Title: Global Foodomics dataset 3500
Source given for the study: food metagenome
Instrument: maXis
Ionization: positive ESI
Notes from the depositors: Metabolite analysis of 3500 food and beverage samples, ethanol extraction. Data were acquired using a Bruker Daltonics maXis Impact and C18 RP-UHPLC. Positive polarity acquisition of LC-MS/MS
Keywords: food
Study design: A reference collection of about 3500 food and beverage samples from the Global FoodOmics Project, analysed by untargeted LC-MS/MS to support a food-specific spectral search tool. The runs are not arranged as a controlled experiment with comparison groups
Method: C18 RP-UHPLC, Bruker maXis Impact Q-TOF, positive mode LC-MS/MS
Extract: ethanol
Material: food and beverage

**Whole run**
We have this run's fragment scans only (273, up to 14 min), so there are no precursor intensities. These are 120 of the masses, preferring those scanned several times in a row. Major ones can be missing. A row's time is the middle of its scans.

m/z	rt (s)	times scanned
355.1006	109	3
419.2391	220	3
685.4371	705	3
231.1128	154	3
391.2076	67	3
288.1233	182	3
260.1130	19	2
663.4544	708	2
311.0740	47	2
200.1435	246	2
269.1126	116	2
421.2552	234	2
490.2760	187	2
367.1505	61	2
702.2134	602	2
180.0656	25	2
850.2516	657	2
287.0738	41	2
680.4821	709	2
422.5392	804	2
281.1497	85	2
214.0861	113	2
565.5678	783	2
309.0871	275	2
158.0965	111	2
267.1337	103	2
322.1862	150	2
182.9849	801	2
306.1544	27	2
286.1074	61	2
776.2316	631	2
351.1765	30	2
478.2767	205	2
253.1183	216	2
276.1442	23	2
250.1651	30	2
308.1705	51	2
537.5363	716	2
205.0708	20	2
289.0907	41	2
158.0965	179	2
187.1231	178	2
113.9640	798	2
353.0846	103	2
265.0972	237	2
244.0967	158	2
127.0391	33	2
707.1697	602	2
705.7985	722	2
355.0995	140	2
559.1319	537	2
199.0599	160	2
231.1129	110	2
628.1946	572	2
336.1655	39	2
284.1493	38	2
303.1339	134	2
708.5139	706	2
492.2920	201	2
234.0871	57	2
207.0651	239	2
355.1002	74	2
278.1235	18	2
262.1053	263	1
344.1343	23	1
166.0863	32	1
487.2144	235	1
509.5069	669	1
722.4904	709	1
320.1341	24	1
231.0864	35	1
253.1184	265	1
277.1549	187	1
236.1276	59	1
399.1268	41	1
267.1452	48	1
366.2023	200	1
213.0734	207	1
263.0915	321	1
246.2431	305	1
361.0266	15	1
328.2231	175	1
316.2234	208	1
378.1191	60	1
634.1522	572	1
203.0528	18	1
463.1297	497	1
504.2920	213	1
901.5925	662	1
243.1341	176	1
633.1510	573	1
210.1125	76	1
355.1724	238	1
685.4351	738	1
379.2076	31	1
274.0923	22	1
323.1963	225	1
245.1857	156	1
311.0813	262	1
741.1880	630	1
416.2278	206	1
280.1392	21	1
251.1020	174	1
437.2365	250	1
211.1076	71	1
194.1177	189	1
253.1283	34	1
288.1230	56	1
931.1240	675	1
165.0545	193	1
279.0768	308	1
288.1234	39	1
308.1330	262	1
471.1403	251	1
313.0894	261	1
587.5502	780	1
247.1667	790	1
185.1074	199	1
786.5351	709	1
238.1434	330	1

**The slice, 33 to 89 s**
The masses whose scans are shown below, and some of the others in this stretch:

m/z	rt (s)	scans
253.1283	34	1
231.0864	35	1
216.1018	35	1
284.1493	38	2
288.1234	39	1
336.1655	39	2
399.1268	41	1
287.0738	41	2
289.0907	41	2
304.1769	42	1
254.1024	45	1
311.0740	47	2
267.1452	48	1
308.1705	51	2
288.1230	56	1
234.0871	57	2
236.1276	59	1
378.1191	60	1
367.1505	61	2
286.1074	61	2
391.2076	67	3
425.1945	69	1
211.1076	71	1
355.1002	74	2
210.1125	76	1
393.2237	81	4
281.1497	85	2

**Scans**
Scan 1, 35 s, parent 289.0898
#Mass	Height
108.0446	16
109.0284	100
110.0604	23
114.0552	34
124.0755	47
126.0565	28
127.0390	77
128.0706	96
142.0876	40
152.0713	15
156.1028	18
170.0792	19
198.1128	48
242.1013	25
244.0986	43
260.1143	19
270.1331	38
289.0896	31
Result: Low-mass fragments fit 152.0713 C8H10NO2+, 114.0552 C5H8NO2+, 110.0604 C6H8NO+, 108.0446 C6H6NO+.

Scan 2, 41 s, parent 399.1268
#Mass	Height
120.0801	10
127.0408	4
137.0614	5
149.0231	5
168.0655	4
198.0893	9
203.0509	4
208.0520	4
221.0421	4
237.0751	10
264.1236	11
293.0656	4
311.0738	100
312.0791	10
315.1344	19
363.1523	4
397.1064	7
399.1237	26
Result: Best ion formula, uncertain: C16H24NaO10+.
Peak formulas, by exact mass: 399.1237 precursor; 311.0738 C12H16NaO8+ loss of C4H8O2; 293.0656 C14H13O7+; 237.0751 C12H13O5+; 221.0421 C9H10NaO5+ loss of C7H14O5; 149.0231 C8H5O3+

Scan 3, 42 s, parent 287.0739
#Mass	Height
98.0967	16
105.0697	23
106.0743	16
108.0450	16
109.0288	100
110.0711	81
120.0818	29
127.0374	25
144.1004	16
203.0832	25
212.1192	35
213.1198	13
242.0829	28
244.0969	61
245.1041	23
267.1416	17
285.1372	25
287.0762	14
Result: Low-mass fragments fit 110.0711 C5H8N3+, 109.0288 C6H5O2+, 108.0450 C6H6NO+, 105.0697 C8H9+.

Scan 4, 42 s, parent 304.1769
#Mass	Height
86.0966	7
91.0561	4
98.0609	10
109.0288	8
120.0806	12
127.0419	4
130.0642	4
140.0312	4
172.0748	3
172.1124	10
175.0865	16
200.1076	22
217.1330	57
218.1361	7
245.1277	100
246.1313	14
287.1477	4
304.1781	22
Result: [M+H]+ of C15H21N5O2; probably N=C(N)NCCCC1NC(=O)C(Cc2ccccc2)NC1=O or a near isomer.
Peak formulas, by exact mass: 304.1781 precursor; 245.1277 C14H17N2O2+ loss of CH5N3; 217.1330 C13H17N2O+ loss of C2H5N3O; 200.1076 C13H14NO+ loss of C2H8N4O; 175.0865 C10H11N2O+ loss of C5H11N3O; 172.1124 C12H14N+ loss of C3H8N4O2; 120.0806 C8H10N+ loss of C7H12N4O2; 109.0288 C6H5O2+ loss of C9H17N5; 98.0609 C5H8NO+; 86.0966 C5H12N+

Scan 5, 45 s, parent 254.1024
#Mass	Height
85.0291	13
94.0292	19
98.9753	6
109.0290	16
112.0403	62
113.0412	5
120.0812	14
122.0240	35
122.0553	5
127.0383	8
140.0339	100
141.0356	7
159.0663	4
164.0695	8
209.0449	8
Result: Likely formula C12H15NO5 ([M+H]+, ion C12H16NO5+).
Peak formulas, by exact mass: 209.0449 C10H9O5+ loss of C2H7N; 140.0339 C6H6NO3+ loss of C6H10O2; 127.0383 C6H7O3+ loss of C6H9NO2; 122.0240 C6H4NO2+ loss of C6H12O3; 120.0812 C8H10N+ loss of C4H6O5; 112.0403 C5H6NO2+ loss of C7H10O3; 109.0290 C6H5O2+ loss of C6H11NO3; 94.0292 C5H4NO+ loss of C7H12O4; 85.0291 C4H5O2+ loss of C8H11NO3

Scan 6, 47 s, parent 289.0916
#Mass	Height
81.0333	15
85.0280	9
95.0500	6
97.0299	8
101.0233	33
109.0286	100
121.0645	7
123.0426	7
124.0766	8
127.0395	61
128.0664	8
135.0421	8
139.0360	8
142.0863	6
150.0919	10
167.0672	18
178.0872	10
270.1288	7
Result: Composition C12H17O8+; not identified further.
Peak formulas, by exact mass: 127.0395 C6H7O3+ loss of C6H10O5; 121.0645 C8H9O+ loss of C4H8O7; 109.0286 C6H5O2+ loss of C6H12O6; 101.0233 C4H5O3+ loss of C8H12O5; 95.0500 C6H7O+ loss of C6H10O7; 85.0280 C4H5O2+; 81.0333 C5H5O+

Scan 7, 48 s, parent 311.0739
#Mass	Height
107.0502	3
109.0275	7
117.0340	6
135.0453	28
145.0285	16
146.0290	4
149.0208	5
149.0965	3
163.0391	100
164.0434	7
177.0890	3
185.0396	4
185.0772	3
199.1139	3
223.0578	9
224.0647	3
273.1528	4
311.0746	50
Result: Likely formula C12H16O8 ([M+Na]+, ion C12H16NaO8+). This ion alone may not settle the call.
Peak formulas, by exact mass: 311.0746 precursor; 223.0578 C9H12NaO5+ loss of C3H4O3; 163.0391 C9H7O3+; 149.0208 C6H6NaO3+ loss of C6H10O5; 145.0285 C9H5O2+; 117.0340 C8H5O+; 109.0275 C6H5O2+

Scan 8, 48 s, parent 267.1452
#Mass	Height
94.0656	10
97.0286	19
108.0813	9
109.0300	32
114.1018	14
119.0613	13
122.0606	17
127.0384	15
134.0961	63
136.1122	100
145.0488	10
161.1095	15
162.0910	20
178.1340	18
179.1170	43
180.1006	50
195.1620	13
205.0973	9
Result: C12H19N4O3+ fits the precursor's mass; [M+H]+ of C12H18N4O3. Structure not assigned.
Peak formulas, by exact mass: 205.0973 C11H13N2O2+ loss of CH6N2O; 180.1006 C8H12N4O+•; 179.1170 C10H15N2O+ loss of C2H4N2O2; 178.1340 C10H16N3+ loss of C2H3NO3; 162.0910 C10H12NO+ loss of C2H7N3O2; 136.1122 C9H14N+ loss of C3H5N3O3; 134.0961 C9H12N+ loss of C3H7N3O3; 127.0384 C6H7O3+ loss of C6H12N4; 122.0606 C7H8NO+ loss of C5H11N3O2; 119.0613 C7H7N2+ loss of C5H12N2O3; 114.1018 C5H12N3+ loss of C7H7NO3; 108.0813 C7H10N+ loss of C5H9N3O3; 97.0286 C5H5O2+ loss of C7H14N4O; 94.0656 C6H8N+ loss of C6H11N3O3

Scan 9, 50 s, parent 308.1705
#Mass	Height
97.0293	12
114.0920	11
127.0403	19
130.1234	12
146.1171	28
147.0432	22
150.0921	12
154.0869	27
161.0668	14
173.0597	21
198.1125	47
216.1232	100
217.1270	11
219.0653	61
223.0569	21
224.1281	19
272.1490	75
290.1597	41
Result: Likely formula C13H25NO7 ([M+H]+, ion C13H26NO7+). Likely class: Carboxylic acids and derivatives.
Peak formulas, by exact mass: 290.1597 C13H24NO6+ loss of H2O; 272.1490 C13H22NO5+ loss of 2 H2O; 224.1281 C12H18NO3+; 216.1232 C10H18NO4+ loss of C3H8O3; 198.1125 C10H16NO3+; 154.0869 C8H12NO2+; 150.0921 C9H12NO+; 147.0432 C9H7O2+; 146.1171 C7H16NO2+ loss of C6H10O5; 130.1234 C7H16NO+ loss of C6H10O6; 114.0920 C6H12NO+ loss of C7H14O6; 97.0293 C5H5O2+

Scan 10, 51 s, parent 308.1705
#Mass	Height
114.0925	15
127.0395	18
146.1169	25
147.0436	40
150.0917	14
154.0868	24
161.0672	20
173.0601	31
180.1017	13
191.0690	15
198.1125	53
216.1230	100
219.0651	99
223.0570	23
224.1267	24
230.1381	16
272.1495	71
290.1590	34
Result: Likely formula C13H25NO7 ([M+H]+, ion C13H26NO7+). Likely class: Carboxylic acids and derivatives.
Peak formulas, by exact mass: 290.1590 C13H24NO6+ loss of H2O; 272.1495 C13H22NO5+ loss of 2 H2O; 230.1381 C11H20NO4+ loss of C2H6O3; 216.1230 C10H18NO4+ loss of C3H8O3; 198.1125 C10H16NO3+; 180.1017 C10H14NO2+; 154.0868 C8H12NO2+; 150.0917 C9H12NO+; 147.0436 C9H7O2+; 146.1169 C7H16NO2+ loss of C6H10O5; 127.0395 C6H7O3+

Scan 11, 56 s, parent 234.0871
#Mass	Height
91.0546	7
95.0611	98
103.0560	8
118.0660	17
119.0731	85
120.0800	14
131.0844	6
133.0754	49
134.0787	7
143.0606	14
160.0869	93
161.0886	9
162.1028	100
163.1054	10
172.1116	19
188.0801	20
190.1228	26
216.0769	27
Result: Likely formula C11H11N3O3 ([M+H]+, ion C11H12N3O3+).
Peak formulas, by exact mass: 216.0769 C11H10N3O2+ loss of H2O; 162.1028 C9H12N3+ loss of C2O3; 160.0869 C9H10N3+ loss of C2H2O3; 143.0606 C9H7N2+ loss of C2H5NO3; 133.0754 C8H9N2+ loss of C3H3NO3; 120.0800 C8H10N+ loss of C3H2N2O3; 119.0731 C8H9N+•; 118.0660 C8H8N+ loss of C3H4N2O3; 95.0611 C5H7N2+ loss of C6H5NO3; 91.0546 C7H7+ loss of C4H5N3O3

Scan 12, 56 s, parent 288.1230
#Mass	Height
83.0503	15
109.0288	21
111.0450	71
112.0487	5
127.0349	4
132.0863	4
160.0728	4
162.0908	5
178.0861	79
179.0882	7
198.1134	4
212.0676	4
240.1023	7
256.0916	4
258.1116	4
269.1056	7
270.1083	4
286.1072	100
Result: C16H18NO4+ fits the precursor's mass; [M+H]+ of C16H17NO4. Structure not assigned.
Peak formulas, by exact mass: 258.1116 C15H16NO3+ loss of CH2O; 240.1023 C15H14NO2+ loss of CH4O2; 178.0861 C10H12NO2+ loss of C6H6O2; 162.0908 C10H12NO+ loss of C6H6O3; 111.0450 C6H7O2+ loss of C10H11NO2; 109.0288 C6H5O2+ loss of C10H13NO2

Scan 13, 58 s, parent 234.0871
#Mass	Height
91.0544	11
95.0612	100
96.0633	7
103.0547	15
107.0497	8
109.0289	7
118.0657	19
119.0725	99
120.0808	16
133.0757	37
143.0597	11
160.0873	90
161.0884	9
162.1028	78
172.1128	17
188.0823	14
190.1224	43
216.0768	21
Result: Likely formula C11H11N3O3 ([M+H]+, ion C11H12N3O3+).
Peak formulas, by exact mass: 216.0768 C11H10N3O2+ loss of H2O; 188.0823 C10H10N3O+ loss of CH2O2; 162.1028 C9H12N3+ loss of C2O3; 160.0873 C9H10N3+ loss of C2H2O3; 143.0597 C9H7N2+ loss of C2H5NO3; 133.0757 C8H9N2+ loss of C3H3NO3; 120.0808 C8H10N+ loss of C3H2N2O3; 119.0725 C8H9N+•; 118.0657 C8H8N+ loss of C3H4N2O3; 109.0289 C6H5O2+ loss of C5H7N3O; 107.0497 C7H7O+ loss of C4H5N3O2; 103.0547 C8H7+ loss of C3H5N3O3; 95.0612 C5H7N2+ loss of C6H5NO3; 91.0544 C7H7+ loss of C4H5N3O3

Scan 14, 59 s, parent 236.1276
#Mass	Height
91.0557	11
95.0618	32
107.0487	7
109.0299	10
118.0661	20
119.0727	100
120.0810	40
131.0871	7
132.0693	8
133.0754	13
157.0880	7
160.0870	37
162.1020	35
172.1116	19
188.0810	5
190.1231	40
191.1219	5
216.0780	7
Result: Likely formula C13H17NO3 ([M+H]+, ion C13H18NO3+).
Peak formulas, by exact mass: 190.1231 C12H16NO+ loss of CH2O2; 172.1116 C12H14N+ loss of CH2O2 + H2O; 120.0810 C8H10N+ loss of C5H8O3; 119.0727 C8H9N+•; 118.0661 C8H8N+ loss of C5H10O3; 107.0487 C7H7O+ loss of C6H11NO2

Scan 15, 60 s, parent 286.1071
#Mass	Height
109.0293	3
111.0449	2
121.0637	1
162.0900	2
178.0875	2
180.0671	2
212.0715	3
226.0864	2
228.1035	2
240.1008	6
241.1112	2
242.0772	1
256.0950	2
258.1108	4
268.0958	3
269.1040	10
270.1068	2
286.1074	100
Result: Composition C16H16NO4+; not identified further.
Chance of each structure for C16H15NO4 [M+H]+: CC(O)C#CC1=C(N(C)C)C(=O)c2cccc(O)c2C1=O (0.14); CC(O)C#CC1=C(N(C)C)C(=O)c2c(O)cccc2C1=O (0.08); other (0.78)
Peak formulas, by exact mass: 286.1074 precursor; 269.1040 C16H15NO3+•; 268.0958 C16H14NO3+ loss of H2O; 241.1112 C15H15NO2+•; 240.1008 C15H14NO2+ loss of CH2O2; 228.1035 C14H14NO2+ loss of C2H2O2; 226.0864 C14H12NO2+ loss of C2H4O2; 212.0715 C13H10NO2+ loss of C3H6O2; 178.0875 C10H12NO2+ loss of C6H4O2; 111.0449 C6H7O2+ loss of C10H9NO2; 109.0293 C6H5O2+ loss of C10H11NO2

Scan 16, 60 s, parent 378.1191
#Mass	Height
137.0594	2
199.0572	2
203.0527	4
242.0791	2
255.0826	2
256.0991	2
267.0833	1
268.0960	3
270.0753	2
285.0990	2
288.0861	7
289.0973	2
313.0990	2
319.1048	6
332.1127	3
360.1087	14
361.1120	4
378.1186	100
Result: Best ion formula, uncertain: C18H20NO8+.
Peak formulas, by exact mass: 378.1186 precursor; 360.1087 C18H18NO7+ loss of H2O; 332.1127 C17H18NO6+ loss of CH2O2; 319.1048 C16H17NO6+•; 288.0861 C15H14NO5+ loss of C3H6O3; 285.0990 C16H15NO4+•; 270.0753 C15H12NO4+ loss of C3H8O4; 268.0960 C16H14NO3+ loss of C2H6O5; 242.0791 C11H14O6+•; 137.0594 C8H9O2+

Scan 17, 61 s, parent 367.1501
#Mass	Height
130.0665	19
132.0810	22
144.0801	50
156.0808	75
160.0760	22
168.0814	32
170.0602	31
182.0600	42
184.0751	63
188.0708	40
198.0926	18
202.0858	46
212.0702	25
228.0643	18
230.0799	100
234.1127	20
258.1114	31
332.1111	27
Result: Candidate ion formulas, none certain: C17H23N2O7+ 0.84. Top candidate: [M+H]+ of C17H22N2O7. Under C17H23N2O7+: assigned product ions: 332.1111 C17H18NO6+, 258.1114 C15H16NO3+, 234.1127 C13H16NO3+, 202.0858 C12H12NO2+, 198.0926 C13H12NO+, 188.0708 C11H10NO2+, 184.0751 C12H10NO+, 182.0600 C12H8NO+, 170.0602 C11H8NO+, 168.0814 C12H10N+, 160.0760 C10H10NO+, 156.0808 C11H10N+, 144.0801 C10H10N+, 132.0810 C9H10N+.

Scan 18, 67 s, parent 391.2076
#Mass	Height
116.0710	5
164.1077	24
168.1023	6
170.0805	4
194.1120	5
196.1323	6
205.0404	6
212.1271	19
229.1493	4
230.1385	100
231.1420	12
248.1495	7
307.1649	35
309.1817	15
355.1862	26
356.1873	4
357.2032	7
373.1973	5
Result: Likely formula C17H30N2O8 ([M+H]+, ion C17H31N2O8+). Likely class: Carboxylic acids and derivatives.
Chance of each structure for C17H30N2O8 [M+H]+: CC(C)CC(NCC(=O)C(O)C(O)C(O)CO)C(=O)N1CCCC1C(=O)O (in silico) (0.17); CCC(C)C(NCC(=O)C(O)C(O)C(O)CO)C(=O)N1CCCC1C(=O)O (in silico) (0.03); other (0.80)
Peak formulas, by exact mass: 373.1973 C17H29N2O7+ loss of H2O; 355.1862 C17H27N2O6+ loss of 2 H2O; 309.1817 C16H25N2O4+; 307.1649 C16H23N2O4+; 248.1495 C11H22NO5+ loss of C6H9NO3; 230.1385 C11H20NO4+ loss of C6H11NO4; 212.1271 C11H18NO3+ loss of C6H13NO5; 196.1323 C11H18NO2+ loss of C6H13NO6; 168.1023 C9H14NO2+; 164.1077 C10H14NO+; 116.0710 C5H10NO2+

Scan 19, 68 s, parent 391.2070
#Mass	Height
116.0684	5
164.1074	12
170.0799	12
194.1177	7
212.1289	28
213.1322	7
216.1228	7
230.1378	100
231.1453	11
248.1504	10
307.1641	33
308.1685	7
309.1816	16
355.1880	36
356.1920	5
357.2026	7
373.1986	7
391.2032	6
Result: Likely formula C17H30N2O8 ([M+H]+, ion C17H31N2O8+). Likely class: Carboxylic acids and derivatives.
Chance of each structure for C17H30N2O8 [M+H]+: CC(C)CC(NCC(=O)C(O)C(O)C(O)CO)C(=O)N1CCCC1C(=O)O (in silico) (0.17); CCC(C)C(NCC(=O)C(O)C(O)C(O)CO)C(=O)N1CCCC1C(=O)O (in silico) (0.03); other (0.80)
Peak formulas, by exact mass: 391.2032 precursor; 373.1986 C17H29N2O7+ loss of H2O; 355.1880 C17H27N2O6+ loss of 2 H2O; 309.1816 C16H25N2O4+; 307.1641 C16H23N2O4+; 248.1504 C11H22NO5+ loss of C6H9NO3; 230.1378 C11H20NO4+ loss of C6H11NO4; 216.1228 C10H18NO4+ loss of C7H13NO4; 212.1289 C11H18NO3+ loss of C6H13NO5; 194.1177 C11H16NO2+ loss of C6H15NO6; 164.1074 C10H14NO+

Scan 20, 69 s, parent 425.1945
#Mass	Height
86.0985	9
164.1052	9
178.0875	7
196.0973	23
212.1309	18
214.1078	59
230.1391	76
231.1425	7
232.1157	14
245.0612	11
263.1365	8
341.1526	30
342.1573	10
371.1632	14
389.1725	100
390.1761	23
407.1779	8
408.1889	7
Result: Best ion formula, uncertain: C20H29N2O8+.
Chance of each structure for C20H28N2O8 [M+H]+: O=C(O)C(Cc1ccccc1)NC(=O)C1CCCN1CC1(O)OC(CO)C(O)C1O (in silico) (0.09); O=C(O)C(Cc1ccccc1)NC(=O)C1CCCN1CC(=O)C(O)C(O)C(O)CO (in silico) (0.04); other (0.87)
Peak formulas, by exact mass: 389.1725 C20H25N2O6+ loss of 2 H2O; 230.1391 C11H20NO4+ loss of C9H9NO4; 214.1078 C10H16NO4+; 212.1309 C14H16N2+•; 196.0973 C10H14NO3+; 178.0875 C10H12NO2+

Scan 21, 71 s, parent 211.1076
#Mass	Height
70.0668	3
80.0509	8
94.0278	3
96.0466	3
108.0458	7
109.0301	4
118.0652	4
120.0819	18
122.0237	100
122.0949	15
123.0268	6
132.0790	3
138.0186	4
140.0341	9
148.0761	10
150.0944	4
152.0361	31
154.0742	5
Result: Best ion formula, uncertain: C10H15N2O3+. This spectrum alone may not be enough to confirm it.
Peak formulas, by exact mass: 148.0761 C9H10NO+ loss of CH5NO2; 140.0341 C6H6NO3+ loss of C4H9N; 122.0237 C6H4NO2+ loss of C4H11NO

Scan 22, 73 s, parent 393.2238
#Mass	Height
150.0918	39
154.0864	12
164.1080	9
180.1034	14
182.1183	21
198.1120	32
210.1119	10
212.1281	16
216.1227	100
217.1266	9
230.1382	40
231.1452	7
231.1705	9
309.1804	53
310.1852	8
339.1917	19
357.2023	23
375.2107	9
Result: Likely formula C17H32N2O8 ([M+H]+, ion C17H33N2O8+). Likely class: Carboxylic acids and derivatives.
Peak formulas, by exact mass: 375.2107 C17H31N2O7+ loss of H2O; 357.2023 C17H29N2O6+ loss of 2 H2O; 339.1917 C17H27N2O5+ loss of 3 H2O; 309.1804 C16H25N2O4+; 231.1705 C11H23N2O3+ loss of C6H10O5; 230.1382 C11H20NO4+ loss of C6H13NO4; 216.1227 C10H18NO4+ loss of C7H15NO4; 212.1281 C11H18NO3+ loss of C6H15NO5; 210.1119 C11H16NO3+; 198.1120 C10H16NO3+ loss of C7H17NO5; 182.1183 C10H16NO2+; 164.1080 C10H14NO+; 154.0864 C8H12NO2+; 150.0918 C9H12NO+

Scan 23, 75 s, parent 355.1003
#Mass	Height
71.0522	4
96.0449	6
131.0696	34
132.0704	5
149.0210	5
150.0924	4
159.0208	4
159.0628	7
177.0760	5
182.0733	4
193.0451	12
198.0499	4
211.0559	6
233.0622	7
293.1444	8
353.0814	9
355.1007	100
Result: Low-mass fragments fit 150.0924 C9H12NO+, 96.0449 C5H6NO+.

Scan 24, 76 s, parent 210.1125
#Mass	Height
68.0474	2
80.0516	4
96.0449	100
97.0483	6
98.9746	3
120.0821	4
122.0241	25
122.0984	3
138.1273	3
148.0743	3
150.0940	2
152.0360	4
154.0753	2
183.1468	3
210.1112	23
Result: Likely formula C11H15NO3 ([M+H]+, ion C11H16NO3+).
Peak formulas, by exact mass: 210.1112 precursor; 122.0241 C6H4NO2+ loss of C5H12O; 96.0449 C5H6NO+ loss of C6H10O2

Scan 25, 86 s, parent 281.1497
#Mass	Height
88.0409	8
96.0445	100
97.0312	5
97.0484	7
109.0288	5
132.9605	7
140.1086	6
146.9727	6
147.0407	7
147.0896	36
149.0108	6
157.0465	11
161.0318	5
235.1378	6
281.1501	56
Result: Likely formula C14H20N2O4 ([M+H]+, ion C14H21N2O4+). This scan alone may not settle the call.
Chance of each structure for C14H20N2O4 [M+H]+: COc1cc(C=CC(O)=NCCC(O)CN)ccc1O (0.17); COc1cc(C=CC(=O)N(O)CCCCN)ccc1O (0.15); COc1cc(C=CC(=O)NCC(O)CCN)ccc1O (0.12); other (0.56)
Peak formulas, by exact mass: 281.1501 precursor; 147.0407 C4H7N2O4+ loss of C10H14; 109.0288 C6H5O2+ loss of C8H16N2O2; 96.0445 C5H6NO+ loss of C9H15NO3

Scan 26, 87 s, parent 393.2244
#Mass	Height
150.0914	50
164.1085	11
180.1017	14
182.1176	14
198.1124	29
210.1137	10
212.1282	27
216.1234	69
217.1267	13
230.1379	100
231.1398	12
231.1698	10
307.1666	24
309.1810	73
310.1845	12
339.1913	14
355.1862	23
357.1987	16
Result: Likely formula C17H32N2O8 ([M+H]+, ion C17H33N2O8+). Likely class: Carboxylic acids and derivatives.
Peak formulas, by exact mass: 339.1913 C17H27N2O5+ loss of 3 H2O; 309.1810 C16H25N2O4+; 307.1666 C16H23N2O4+; 231.1698 C11H23N2O3+ loss of C6H10O5; 230.1379 C11H20NO4+ loss of C6H13NO4; 216.1234 C10H18NO4+ loss of C7H15NO4; 212.1282 C11H18NO3+ loss of C6H15NO5; 210.1137 C11H16NO3+; 198.1124 C10H16NO3+ loss of C7H17NO5; 182.1176 C10H16NO2+; 180.1017 C10H14NO2+; 150.0914 C9H12NO+

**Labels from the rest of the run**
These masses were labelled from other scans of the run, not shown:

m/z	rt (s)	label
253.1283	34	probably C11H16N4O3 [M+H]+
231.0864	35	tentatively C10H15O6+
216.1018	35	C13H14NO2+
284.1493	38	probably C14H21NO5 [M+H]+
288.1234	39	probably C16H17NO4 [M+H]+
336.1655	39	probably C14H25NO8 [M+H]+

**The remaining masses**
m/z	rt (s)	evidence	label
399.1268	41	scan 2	tentatively C16H24NaO10+
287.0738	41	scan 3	not assigned
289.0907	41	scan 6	C12H17O8+
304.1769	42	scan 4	likely N=C(N)NCCCC1NC(=O)C(Cc2ccccc2)NC1=O or an isomer, C15H21N5O2 [M+H]+
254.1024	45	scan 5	probably C12H15NO5 [M+H]+
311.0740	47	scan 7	probably C12H16O8 [M+Na]+
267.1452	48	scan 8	probably C12H18N4O3 [M+H]+
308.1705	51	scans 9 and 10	probably C13H25NO7 [M+H]+
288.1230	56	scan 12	probably C16H17NO4 [M+H]+
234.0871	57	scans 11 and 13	probably C11H11N3O3 [M+H]+
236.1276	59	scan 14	probably C13H17NO3 [M+H]+
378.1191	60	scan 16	tentatively C18H20NO8+
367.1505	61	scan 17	not assigned
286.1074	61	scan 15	C16H16NO4+
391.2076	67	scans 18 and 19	probably C17H30N2O8 [M+H]+
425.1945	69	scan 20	tentatively C20H29N2O8+
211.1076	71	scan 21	tentatively C10H15N2O3+
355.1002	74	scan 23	not assigned
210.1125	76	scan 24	probably C11H15NO3 [M+H]+
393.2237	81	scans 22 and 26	probably C17H32N2O8 [M+H]+
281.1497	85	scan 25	probably C14H20N2O4 [M+H]+